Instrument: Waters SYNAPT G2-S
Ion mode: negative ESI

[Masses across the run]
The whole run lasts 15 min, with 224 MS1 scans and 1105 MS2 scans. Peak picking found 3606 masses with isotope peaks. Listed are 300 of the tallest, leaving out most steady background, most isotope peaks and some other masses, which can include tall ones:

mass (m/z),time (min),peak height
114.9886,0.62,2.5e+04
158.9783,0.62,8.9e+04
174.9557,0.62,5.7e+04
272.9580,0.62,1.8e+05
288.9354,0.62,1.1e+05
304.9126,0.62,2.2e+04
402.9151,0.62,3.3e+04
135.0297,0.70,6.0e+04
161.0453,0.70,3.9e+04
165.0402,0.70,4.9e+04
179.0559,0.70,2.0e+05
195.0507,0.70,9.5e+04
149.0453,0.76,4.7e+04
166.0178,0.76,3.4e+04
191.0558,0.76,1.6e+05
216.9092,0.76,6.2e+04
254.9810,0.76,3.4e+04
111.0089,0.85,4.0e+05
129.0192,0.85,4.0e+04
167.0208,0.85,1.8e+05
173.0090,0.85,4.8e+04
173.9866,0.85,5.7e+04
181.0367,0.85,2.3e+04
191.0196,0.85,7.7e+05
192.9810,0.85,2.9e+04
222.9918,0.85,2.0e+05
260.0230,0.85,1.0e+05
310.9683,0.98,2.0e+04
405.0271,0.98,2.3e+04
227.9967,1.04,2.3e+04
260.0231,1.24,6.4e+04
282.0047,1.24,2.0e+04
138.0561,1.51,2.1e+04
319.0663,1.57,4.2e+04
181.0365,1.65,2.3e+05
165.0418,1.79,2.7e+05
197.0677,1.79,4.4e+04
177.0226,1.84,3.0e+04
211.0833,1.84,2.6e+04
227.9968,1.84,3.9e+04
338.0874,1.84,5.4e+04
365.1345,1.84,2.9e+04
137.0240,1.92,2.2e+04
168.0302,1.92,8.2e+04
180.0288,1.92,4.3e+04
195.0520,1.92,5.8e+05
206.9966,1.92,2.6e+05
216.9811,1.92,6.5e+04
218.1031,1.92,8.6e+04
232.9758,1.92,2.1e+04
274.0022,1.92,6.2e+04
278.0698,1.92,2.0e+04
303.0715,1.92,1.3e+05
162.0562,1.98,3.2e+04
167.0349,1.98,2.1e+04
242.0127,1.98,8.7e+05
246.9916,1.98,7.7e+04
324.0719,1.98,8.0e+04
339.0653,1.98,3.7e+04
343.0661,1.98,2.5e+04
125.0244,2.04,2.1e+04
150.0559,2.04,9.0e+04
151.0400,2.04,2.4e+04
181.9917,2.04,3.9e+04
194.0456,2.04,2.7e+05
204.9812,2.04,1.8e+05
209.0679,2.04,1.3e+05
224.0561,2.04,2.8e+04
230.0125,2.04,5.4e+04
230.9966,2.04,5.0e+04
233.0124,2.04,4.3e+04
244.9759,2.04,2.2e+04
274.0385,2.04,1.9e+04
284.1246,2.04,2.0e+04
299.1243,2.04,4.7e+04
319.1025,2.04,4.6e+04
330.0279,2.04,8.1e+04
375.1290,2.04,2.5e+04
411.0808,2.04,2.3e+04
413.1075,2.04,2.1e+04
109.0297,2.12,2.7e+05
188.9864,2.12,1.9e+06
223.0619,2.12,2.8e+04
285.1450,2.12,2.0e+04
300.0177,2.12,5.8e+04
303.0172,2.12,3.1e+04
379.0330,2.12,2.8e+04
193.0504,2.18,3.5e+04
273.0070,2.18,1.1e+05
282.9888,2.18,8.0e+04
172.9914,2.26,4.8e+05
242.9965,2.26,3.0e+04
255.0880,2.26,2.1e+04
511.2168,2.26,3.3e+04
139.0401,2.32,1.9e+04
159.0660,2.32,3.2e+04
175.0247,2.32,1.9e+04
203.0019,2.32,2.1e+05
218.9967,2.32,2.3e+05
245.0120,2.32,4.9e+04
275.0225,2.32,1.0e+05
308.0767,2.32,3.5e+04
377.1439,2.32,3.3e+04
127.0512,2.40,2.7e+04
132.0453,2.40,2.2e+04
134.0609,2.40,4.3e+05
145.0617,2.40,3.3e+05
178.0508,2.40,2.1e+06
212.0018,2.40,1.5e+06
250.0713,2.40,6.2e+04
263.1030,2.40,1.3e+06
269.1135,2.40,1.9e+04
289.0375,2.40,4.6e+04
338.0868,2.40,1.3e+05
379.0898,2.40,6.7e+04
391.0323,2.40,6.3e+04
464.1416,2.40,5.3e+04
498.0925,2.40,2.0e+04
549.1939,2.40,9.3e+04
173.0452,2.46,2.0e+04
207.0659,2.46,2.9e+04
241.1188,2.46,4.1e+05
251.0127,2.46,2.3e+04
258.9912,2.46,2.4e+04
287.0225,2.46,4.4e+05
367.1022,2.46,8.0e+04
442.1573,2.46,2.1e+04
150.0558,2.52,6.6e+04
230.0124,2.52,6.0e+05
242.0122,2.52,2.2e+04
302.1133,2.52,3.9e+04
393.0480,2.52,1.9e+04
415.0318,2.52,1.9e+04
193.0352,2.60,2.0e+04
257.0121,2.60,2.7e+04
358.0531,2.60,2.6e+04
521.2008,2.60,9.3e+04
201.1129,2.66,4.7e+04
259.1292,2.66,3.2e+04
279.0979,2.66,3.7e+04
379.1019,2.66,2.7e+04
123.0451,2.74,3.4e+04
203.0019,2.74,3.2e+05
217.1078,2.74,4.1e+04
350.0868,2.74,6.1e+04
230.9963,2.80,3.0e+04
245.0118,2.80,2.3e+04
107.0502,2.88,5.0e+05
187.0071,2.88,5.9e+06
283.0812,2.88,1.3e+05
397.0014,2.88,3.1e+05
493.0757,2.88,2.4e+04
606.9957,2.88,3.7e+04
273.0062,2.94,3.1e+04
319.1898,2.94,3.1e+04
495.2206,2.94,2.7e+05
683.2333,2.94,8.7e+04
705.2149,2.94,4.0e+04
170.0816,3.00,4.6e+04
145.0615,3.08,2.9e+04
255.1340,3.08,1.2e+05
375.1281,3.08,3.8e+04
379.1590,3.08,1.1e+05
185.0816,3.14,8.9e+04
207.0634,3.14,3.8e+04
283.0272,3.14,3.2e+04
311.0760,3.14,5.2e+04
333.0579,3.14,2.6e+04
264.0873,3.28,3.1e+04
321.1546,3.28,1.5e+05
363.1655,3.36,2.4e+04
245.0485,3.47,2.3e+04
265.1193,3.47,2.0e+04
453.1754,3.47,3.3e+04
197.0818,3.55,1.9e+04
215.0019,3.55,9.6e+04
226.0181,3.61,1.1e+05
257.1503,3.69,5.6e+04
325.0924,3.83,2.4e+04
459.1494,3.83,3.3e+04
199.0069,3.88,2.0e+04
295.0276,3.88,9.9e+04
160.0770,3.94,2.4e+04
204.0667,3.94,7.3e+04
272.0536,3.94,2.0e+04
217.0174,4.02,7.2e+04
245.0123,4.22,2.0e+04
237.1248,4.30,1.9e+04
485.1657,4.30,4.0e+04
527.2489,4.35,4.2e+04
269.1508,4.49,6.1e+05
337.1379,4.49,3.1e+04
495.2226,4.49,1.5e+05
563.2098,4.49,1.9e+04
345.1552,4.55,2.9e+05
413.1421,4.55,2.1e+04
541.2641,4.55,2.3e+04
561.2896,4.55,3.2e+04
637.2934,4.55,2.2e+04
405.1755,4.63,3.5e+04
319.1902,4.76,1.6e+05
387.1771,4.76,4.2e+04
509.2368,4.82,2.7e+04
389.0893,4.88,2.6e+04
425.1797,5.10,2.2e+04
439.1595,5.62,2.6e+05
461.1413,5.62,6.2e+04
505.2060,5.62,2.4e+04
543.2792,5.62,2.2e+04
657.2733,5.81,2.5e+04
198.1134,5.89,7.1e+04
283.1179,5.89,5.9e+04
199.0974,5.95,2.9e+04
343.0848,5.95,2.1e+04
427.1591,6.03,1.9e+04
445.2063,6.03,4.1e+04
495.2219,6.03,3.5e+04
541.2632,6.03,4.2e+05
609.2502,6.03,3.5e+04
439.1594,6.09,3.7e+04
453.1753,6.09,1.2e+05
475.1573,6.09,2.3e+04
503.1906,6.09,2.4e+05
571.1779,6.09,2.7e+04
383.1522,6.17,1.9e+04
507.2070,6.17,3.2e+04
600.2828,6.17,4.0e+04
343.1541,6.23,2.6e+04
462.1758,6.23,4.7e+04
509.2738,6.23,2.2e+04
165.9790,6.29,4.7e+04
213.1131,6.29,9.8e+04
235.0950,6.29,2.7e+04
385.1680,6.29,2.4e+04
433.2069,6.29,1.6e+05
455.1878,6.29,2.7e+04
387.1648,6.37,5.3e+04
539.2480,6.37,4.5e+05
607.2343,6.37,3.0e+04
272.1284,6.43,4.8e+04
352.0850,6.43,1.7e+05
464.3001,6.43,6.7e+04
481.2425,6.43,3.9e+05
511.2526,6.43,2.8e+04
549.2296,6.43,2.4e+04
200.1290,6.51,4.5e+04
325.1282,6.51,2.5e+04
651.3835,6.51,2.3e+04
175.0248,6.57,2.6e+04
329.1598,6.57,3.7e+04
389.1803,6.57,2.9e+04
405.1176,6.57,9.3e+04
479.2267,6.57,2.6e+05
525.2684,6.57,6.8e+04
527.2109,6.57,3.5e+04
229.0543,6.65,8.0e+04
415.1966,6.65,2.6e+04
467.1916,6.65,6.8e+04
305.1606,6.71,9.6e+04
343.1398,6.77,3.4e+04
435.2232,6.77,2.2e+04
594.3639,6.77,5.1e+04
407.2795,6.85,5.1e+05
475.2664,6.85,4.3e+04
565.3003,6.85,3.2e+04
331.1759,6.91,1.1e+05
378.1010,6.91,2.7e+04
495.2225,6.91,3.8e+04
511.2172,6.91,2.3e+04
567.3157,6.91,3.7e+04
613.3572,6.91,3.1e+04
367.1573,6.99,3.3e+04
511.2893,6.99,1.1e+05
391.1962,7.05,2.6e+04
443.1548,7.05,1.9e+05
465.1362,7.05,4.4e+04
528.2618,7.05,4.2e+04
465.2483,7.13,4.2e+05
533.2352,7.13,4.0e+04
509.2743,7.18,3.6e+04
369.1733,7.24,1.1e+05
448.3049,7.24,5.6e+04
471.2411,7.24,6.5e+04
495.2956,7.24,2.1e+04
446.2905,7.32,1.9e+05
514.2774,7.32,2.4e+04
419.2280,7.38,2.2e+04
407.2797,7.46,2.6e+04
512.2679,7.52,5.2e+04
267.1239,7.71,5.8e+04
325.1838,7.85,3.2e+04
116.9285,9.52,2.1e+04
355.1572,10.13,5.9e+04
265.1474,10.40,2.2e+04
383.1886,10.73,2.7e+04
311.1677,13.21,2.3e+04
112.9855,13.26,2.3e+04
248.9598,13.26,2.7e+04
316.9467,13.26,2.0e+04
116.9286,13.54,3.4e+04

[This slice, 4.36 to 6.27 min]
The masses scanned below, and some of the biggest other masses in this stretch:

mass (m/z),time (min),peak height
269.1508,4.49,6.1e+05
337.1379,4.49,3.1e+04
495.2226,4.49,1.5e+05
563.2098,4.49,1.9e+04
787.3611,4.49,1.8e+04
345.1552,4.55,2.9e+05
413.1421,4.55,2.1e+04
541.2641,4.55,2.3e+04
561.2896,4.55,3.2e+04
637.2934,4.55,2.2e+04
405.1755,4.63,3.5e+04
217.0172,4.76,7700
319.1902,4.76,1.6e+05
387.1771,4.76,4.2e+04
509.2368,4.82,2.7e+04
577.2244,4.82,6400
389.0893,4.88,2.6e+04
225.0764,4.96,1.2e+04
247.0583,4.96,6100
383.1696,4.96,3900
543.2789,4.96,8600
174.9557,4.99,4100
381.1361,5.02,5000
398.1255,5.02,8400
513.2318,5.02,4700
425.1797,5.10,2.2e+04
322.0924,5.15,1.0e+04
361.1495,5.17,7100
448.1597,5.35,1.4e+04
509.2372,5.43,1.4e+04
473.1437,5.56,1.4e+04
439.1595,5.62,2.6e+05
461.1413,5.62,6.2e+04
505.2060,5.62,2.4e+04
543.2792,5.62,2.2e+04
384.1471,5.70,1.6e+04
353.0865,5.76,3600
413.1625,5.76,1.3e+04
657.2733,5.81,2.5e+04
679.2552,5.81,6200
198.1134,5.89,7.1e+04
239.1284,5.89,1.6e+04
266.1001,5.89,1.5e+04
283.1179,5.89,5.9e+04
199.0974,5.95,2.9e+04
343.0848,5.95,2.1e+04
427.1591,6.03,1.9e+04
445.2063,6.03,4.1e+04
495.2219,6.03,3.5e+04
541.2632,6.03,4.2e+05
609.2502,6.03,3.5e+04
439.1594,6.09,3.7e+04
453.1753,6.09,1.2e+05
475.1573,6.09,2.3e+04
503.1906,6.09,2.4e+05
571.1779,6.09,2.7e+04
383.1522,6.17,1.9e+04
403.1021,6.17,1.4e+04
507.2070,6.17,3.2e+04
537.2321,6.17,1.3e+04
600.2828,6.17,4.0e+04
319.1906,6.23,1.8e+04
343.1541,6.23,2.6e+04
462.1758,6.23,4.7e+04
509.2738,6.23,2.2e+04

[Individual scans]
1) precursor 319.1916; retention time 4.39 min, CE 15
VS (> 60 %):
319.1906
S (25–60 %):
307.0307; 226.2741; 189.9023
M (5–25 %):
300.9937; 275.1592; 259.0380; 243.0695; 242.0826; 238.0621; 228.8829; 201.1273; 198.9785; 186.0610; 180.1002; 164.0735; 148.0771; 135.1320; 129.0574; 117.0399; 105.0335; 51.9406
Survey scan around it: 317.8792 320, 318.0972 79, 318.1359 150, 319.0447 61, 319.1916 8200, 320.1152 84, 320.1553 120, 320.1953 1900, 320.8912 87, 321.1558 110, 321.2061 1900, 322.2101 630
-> Ion formula probably C19H27O4-. This scan alone may not settle the call. Some main peaks are unassigned, so the spectrum may be mixed.

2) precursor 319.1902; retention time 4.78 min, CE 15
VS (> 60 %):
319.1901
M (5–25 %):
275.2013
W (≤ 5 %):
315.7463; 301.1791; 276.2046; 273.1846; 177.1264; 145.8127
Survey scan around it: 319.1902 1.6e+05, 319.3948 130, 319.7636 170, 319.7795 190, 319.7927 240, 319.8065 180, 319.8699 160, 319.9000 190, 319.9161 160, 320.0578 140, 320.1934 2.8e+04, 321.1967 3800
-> Ion formula C19H27O4-; adduct and structure open.
Peak formulas, by exact mass:
- 319.1901 = precursor
- 301.1791 = C19H25O3- (loss of H2O)
- 275.2013 = C18H27O2- (loss of CO2)
- 273.1846 = C18H25O2- (loss of CH2O2)

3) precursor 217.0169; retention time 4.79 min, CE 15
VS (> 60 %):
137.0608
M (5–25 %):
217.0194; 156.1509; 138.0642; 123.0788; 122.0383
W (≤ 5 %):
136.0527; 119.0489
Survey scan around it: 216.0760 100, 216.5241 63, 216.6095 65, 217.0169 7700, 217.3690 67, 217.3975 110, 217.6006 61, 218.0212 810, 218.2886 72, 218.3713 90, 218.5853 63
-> Likely formula C8H10O5S ([M-H]-, ion C8H9O5S-).
Peak formulas, by exact mass:
- 217.0194 = precursor
- 137.0608 = C8H9O2- (loss of SO3)
- 119.0489 = C8H7O- (loss of H2O4S)
Structure candidates for C8H10O5S [M-H]-, most likely first:
- (5-ethyl-2-hydroxyphenyl)oxidanesulfonic acid, CCc1ccc(O)c(OS(=O)(=O)O)c1: 18%
- 2-methoxy-4-methylphenol sulfate, COc1cc(C)ccc1OS(=O)(=O)O: 6%
- (4-ethyl-2-hydroxyphenyl) hydrogen sulfate, CCc1ccc(OS(=O)(=O)O)c(O)c1 (in silico): 4%
- not listed: 72%

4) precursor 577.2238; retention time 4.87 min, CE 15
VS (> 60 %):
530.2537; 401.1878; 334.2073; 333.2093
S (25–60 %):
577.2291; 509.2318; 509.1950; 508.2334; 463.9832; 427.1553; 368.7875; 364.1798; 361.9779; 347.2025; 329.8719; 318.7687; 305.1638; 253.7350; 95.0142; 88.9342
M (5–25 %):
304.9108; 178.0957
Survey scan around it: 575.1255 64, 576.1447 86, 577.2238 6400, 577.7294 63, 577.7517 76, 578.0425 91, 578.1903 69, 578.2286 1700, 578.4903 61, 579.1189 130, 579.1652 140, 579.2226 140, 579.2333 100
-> No annotation.

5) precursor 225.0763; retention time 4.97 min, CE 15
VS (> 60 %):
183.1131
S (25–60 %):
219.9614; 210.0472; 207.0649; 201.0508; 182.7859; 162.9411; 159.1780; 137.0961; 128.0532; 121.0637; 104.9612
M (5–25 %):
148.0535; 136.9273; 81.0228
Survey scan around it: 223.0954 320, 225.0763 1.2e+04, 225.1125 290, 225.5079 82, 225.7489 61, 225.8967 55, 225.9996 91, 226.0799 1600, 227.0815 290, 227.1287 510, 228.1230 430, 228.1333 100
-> Ion formula probably C11H13O5-. This scan alone may not settle the call. Some main peaks are unassigned, so the spectrum may be mixed.

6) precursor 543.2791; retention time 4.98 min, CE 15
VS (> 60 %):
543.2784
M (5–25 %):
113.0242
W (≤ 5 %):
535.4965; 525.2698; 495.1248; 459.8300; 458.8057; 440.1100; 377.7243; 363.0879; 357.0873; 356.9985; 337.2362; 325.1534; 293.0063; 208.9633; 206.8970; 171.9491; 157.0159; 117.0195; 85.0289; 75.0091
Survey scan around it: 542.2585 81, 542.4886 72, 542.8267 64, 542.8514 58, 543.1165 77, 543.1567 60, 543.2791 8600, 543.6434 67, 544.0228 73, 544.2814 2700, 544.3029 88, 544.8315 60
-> Ion formula probably C27H43O11-.

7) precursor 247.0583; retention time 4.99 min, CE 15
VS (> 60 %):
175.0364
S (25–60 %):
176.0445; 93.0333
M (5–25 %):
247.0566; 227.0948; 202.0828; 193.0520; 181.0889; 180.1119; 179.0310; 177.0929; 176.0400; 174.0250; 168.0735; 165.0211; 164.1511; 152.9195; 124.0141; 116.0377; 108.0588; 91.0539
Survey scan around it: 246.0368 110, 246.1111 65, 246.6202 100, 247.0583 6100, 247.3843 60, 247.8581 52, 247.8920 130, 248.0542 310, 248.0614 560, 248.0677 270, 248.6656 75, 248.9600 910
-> Ion formula probably C11H12NaO5-. This ion alone may not settle the call.
Peak formulas, by exact mass:
- 247.0566 = precursor
- 193.0520 = C10H9O4- (loss of CH3NaO)
- 175.0364 = C8H8NaO3- (loss of C3H4O2)

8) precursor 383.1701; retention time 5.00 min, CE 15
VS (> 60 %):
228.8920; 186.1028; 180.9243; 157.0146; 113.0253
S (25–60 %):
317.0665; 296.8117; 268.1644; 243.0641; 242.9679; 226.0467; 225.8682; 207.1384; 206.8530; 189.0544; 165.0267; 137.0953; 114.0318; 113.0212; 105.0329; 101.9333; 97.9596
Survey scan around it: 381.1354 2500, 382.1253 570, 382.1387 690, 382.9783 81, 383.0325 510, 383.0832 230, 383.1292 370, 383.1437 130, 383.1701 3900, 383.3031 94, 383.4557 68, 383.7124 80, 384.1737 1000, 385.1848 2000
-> Ion formula probably C19H27O8-. This scan alone may not settle the call. Some main peaks are unassigned, so the spectrum may be mixed.

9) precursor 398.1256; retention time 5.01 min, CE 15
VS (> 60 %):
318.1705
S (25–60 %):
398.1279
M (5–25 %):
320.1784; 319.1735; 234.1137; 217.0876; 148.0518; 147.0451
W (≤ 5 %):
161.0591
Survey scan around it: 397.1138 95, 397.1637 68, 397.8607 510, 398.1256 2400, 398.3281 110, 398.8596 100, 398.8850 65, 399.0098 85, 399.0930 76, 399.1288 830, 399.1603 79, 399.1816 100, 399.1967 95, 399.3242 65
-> Neutral losses: SO3 to 318.1705.

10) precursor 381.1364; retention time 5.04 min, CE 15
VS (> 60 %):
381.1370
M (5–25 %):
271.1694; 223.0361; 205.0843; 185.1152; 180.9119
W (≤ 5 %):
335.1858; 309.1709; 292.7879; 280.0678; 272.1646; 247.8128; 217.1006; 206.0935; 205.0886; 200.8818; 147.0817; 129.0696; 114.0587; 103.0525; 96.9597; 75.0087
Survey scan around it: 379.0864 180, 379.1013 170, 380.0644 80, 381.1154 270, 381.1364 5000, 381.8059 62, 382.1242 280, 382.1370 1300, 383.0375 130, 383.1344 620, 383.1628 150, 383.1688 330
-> No annotation.

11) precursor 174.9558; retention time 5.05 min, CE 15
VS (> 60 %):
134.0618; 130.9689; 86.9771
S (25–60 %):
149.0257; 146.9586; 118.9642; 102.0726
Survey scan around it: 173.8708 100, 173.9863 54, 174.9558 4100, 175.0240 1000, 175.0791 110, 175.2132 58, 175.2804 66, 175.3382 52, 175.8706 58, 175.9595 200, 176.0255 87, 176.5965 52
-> Likely inorganic or metal-containing ion.

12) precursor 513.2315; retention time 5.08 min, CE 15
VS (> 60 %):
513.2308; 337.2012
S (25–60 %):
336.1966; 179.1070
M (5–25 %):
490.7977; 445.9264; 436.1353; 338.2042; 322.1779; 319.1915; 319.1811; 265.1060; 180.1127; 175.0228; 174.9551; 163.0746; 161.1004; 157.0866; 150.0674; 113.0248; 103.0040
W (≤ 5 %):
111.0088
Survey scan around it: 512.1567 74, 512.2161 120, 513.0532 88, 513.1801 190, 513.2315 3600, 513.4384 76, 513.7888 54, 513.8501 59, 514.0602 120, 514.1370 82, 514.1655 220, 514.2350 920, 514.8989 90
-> Neutral losses: C6H8O6 to 337.2012.

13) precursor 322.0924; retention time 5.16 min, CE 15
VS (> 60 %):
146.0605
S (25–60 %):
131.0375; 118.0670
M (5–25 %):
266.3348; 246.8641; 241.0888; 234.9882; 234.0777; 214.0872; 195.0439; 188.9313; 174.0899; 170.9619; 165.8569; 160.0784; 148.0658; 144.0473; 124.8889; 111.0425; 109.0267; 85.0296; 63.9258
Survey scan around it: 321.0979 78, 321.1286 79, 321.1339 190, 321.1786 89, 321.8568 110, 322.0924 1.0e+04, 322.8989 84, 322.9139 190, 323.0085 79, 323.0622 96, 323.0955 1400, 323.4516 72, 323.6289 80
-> Ion formula C15H16NO7-; adduct and structure open.
Peak formulas, by exact mass:
- 234.0777 = C12H12NO4- (loss of C3H4O3)
- 214.0872 = C13H12NO2-
- 195.0439 = C13H7O2-
- 160.0784 = C10H10NO-
- 146.0605 = C9H8NO-
- 118.0670 = C8H8N-
- 85.0296 = C4H5O2-

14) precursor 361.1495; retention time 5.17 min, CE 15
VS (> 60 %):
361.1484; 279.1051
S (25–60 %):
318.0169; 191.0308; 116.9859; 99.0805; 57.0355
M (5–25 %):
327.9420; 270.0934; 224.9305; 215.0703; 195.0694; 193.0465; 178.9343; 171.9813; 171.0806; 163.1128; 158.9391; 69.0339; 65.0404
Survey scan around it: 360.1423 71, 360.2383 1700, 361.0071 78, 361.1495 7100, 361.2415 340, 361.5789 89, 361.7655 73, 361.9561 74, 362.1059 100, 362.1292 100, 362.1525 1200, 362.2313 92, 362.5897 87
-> Not annotated.

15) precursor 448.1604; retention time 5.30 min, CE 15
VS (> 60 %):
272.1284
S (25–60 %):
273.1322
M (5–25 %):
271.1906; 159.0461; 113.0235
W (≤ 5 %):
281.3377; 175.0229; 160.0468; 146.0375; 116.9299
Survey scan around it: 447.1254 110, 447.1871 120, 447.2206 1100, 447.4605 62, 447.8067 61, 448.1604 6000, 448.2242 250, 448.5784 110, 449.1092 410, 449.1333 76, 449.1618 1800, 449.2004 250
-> Ion formula probably C22H26NO9-.
Peak formulas, by exact mass:
- 272.1284 = C16H18NO3-
- 159.0461 = C10H7O2-
- 113.0235 = C5H5O3-
Structure candidates for C22H27NO9 [M-H]-, most likely first:
- O=C(O)C1OC(Oc2ccc3c4c2OC2C(O)CCC5C(C3)NCCC452)C(O)C(O)C1O: 38%
- not listed: 62%

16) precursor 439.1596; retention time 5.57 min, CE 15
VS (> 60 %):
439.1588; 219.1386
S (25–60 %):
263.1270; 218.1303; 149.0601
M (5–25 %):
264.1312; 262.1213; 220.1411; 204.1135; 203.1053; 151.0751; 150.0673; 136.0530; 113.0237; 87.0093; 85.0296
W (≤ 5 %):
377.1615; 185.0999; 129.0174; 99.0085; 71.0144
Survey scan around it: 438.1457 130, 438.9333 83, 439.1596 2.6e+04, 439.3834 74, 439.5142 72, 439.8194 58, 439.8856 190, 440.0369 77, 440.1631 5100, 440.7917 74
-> Likely formula C21H28O10 ([M-H]-, ion C21H27O10-).
Peak formulas, by exact mass:
- 439.1588 = precursor
- 377.1615 = C20H25O7- (loss of CH2O3)
- 263.1270 = C15H19O4-
- 219.1386 = C14H19O2-
- 149.0601 = C9H9O2-
- 113.0237 = C5H5O3-
- 99.0085 = C4H3O3-
- 87.0093 = C3H3O3-
- 85.0296 = C4H5O2-
Structure candidates for C21H28O10 [M-H]-, most likely first:
- gamma-CEHC glucuronide, Cc1c(OC2OC(C(=O)O)C(O)C(O)C2O)cc2c(c1C)OC(C)(CCC(=O)O)CC2: 44%
- not listed: 56%

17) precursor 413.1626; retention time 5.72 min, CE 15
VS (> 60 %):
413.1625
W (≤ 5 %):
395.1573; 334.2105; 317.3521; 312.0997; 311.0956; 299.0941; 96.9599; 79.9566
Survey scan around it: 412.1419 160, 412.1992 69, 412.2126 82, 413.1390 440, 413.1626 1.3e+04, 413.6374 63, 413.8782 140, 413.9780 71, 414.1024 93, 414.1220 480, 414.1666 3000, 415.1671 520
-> Likely formula C20H30O7S ([M-H]-, ion C20H29O7S-).
Peak formulas, by exact mass:
- 413.1625 = precursor
- 395.1573 = C20H27O6S- (loss of H2O)
- 311.0956 = C15H19O5S-
- 96.9599 = HO4S-

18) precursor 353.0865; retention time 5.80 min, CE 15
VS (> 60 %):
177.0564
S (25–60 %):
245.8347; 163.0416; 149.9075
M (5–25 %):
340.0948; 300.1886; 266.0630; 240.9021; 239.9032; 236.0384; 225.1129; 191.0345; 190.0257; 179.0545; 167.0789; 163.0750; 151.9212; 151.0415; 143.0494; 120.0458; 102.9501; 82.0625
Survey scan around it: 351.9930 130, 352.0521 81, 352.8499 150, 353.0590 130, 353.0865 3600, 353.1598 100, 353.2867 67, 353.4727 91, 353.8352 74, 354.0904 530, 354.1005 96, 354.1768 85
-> Ion formula probably C16H17O9-. May be an in-source fragment. Some main peaks are unassigned, so the spectrum may be mixed.

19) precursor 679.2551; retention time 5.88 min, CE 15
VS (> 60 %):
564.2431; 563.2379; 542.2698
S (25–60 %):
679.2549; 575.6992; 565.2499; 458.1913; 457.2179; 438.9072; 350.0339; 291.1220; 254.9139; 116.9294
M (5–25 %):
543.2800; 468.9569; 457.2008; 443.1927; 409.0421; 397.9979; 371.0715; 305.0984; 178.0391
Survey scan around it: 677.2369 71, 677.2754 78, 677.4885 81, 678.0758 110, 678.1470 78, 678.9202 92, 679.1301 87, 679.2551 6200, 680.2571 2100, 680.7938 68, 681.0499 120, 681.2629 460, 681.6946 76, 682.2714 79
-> Likely formula C31H46O15 ([M+Na-2H]-, ion C31H44NaO15-). This ion alone may not settle the call.
Peak formulas, by exact mass:
- 679.2549 = precursor
- 563.2379 = C25H39O14-
- 457.2179 = C24H34NaO7-
- 457.2008 = C29H29O5-

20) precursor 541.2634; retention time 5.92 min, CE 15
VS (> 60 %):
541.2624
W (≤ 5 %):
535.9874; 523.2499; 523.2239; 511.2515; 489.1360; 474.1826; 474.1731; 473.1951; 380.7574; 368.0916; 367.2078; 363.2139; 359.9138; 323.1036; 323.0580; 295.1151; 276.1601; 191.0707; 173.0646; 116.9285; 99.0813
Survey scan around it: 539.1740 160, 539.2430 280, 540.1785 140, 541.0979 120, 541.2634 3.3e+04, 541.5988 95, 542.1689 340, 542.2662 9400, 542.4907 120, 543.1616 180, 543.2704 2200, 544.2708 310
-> Ion formula probably C27H41O11-. This scan alone may not settle the call.

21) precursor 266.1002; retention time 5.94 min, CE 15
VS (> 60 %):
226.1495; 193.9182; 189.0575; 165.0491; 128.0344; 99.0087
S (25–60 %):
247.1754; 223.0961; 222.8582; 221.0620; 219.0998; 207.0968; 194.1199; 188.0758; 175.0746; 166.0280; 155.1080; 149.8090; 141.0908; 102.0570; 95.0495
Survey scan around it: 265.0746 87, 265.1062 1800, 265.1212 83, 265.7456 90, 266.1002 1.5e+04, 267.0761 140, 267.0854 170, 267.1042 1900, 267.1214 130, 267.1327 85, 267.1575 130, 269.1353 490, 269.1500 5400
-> Ion formula probably C11H17NNaO5-. This ion alone may not settle the call.
Peak formulas, by exact mass:
- 223.0961 = C10H16NaO4- (loss of HNCO)
- 189.0575 = C11H9O3-
- 175.0746 = C9H12NaO2- (loss of C2H5NO3)
- 155.1080 = C9H15O2-
- 102.0570 = C4H8NO2-
- 99.0087 = C4H3O3-
- 95.0495 = C6H7O-

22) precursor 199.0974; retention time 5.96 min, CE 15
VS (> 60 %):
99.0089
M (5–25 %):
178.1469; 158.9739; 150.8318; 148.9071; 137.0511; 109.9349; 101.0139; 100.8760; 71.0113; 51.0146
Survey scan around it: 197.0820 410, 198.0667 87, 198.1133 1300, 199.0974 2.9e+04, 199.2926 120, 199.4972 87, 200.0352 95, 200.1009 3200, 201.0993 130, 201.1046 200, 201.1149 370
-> Ion formula C10H15O4-; adduct and structure open.
Peak formulas, by exact mass:
- 99.0089 = C4H3O3-
Structure candidates for C10H16O4 [M-H]-, most likely first:
- 4-cyclohexyloxy-4-oxobutanoic acid, O=C(O)CCC(=O)OC1CCCCC1: 4%
- 3-(4-hydroxy-4-methylpentoxy)-2H-furan-5-one, CC(C)(O)CCCOC1=CC(=O)OC1: 3%
- 4-hex-5-enoxy-4-oxobutanoic acid, C=CCCCCOC(=O)CCC(=O)O (in silico): 3%
- not listed: 90%

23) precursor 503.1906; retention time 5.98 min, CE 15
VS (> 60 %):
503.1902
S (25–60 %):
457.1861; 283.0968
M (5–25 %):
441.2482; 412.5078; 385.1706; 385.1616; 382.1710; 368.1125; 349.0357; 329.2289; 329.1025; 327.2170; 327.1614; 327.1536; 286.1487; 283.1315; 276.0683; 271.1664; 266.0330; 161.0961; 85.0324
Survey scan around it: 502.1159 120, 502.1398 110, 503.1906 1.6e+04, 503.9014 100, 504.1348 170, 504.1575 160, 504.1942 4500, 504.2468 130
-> Ion formula probably C26H31O10-. This scan alone may not settle the call.

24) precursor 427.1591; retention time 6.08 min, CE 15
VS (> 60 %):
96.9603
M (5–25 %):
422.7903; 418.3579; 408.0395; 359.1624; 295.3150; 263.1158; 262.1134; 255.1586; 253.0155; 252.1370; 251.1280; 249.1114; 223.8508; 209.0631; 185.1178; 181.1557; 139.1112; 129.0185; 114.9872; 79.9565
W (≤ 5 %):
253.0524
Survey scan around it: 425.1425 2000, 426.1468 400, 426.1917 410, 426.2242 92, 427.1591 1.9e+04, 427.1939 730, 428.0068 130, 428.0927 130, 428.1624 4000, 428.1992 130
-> Ion formula probably C20H27O10-. This scan alone may not settle the call.

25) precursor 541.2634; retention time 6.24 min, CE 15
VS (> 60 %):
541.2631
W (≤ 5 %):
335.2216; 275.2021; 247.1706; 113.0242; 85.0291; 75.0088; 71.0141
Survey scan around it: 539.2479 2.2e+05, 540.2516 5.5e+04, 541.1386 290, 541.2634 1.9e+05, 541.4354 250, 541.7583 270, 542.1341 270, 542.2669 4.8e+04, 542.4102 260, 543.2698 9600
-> Ranked ion formulas (unconfirmed): C27H41O11-, score 0.45.

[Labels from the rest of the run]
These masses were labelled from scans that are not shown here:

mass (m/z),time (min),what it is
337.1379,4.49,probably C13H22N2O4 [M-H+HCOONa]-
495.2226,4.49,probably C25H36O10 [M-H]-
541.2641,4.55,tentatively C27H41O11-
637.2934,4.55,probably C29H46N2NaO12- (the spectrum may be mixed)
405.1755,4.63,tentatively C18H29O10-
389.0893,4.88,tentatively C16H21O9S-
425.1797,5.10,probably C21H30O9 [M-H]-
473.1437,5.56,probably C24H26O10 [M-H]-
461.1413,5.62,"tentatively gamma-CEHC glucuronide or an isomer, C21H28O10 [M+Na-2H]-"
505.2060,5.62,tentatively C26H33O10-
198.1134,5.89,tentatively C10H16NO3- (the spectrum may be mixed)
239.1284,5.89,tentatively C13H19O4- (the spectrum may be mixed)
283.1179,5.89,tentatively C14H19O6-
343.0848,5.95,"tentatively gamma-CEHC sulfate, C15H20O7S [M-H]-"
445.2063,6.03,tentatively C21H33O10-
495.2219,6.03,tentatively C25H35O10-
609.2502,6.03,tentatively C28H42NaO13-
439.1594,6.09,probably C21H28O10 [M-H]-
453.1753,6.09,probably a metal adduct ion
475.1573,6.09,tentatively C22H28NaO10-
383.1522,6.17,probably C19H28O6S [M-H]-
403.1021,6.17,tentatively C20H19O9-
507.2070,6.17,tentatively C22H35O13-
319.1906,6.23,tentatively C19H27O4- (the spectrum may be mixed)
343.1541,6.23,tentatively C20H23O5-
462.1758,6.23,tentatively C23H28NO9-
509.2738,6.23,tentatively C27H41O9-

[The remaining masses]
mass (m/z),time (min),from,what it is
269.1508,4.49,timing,probably [M-H]- of the molecule that gives 337.1379 (C13H22N2O4)
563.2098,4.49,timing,probably [M-H+HCOONa]- of the molecule that gives 495.2226 (C25H36O10)
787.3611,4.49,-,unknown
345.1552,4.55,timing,probably [M-H]- of the molecule that gives 405.1755 (tentatively C16H26O8)
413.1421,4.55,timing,probably [M-H+HCOONa]- of the molecule that gives 405.1755 (tentatively C16H26O8)
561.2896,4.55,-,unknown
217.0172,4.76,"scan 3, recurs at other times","probably C8H10O5S [M-H]- (perhaps background, or a peak's tail)"
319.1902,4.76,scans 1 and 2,tentatively C19H27O4- (the spectrum may be mixed)
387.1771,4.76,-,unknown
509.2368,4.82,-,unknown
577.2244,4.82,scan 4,unknown
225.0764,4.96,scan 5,tentatively C11H13O5- (the spectrum may be mixed)
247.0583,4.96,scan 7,tentatively C11H12NaO5-
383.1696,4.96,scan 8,tentatively C19H27O8- (the spectrum may be mixed)
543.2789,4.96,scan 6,tentatively C27H43O11-
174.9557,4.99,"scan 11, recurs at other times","probably an inorganic or metal-containing ion (perhaps background, or a peak's tail)"
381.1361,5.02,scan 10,unknown
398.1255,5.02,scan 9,unknown
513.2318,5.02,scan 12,unknown
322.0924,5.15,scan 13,C15H16NO7-
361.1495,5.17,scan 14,unknown
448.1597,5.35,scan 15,tentatively C22H26NO9-
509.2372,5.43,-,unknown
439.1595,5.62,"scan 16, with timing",probably [M-H]- of the molecule that gives 461.1413 (tentatively gamma-CEHC glucuronide or an isomer)
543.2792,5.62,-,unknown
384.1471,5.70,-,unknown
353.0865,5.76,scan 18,tentatively C16H17O9- (the spectrum may be mixed)
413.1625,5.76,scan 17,probably C20H30O7S [M-H]-
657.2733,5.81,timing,probably [M-H]- of the molecule that gives 679.2552 (C31H46O15)
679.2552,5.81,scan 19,probably C31H46O15 [M+Na-2H]-
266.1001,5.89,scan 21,tentatively C11H17NNaO5-
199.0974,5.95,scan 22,C10H15O4-
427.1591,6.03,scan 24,tentatively C20H27O10-
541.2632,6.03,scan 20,tentatively C27H41O11-
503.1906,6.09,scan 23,tentatively C26H31O10-
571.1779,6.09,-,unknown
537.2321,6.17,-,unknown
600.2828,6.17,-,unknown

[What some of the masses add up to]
- At 4.49 min, 2 masses probably come from one molecule, C25H36O10: 495.2226 [M-H]- and 563.2098 [M-H+HCOONa]-.
- At 4.49 min, 2 masses probably come from one molecule, C13H22N2O4: 337.1379 [M-H+HCOONa]- and 269.1508 [M-H]-.
- At 4.63 min, 3 masses probably come from one molecule, C16H26O8: 405.1755 [M+CH3COO]-, 345.1552 [M-H]- and 413.1421 [M-H+HCOONa]-.
- At 5.62 min, 2 masses probably come from one molecule, tentatively gamma-CEHC glucuronide or an isomer (C21H28O10): 461.1413 [M+Na-2H]- and 439.1595 [M-H]-.
- At 5.81 min, 2 masses probably come from one molecule, C31H46O15: 679.2552 [M+Na-2H]- and 657.2733 [M-H]-.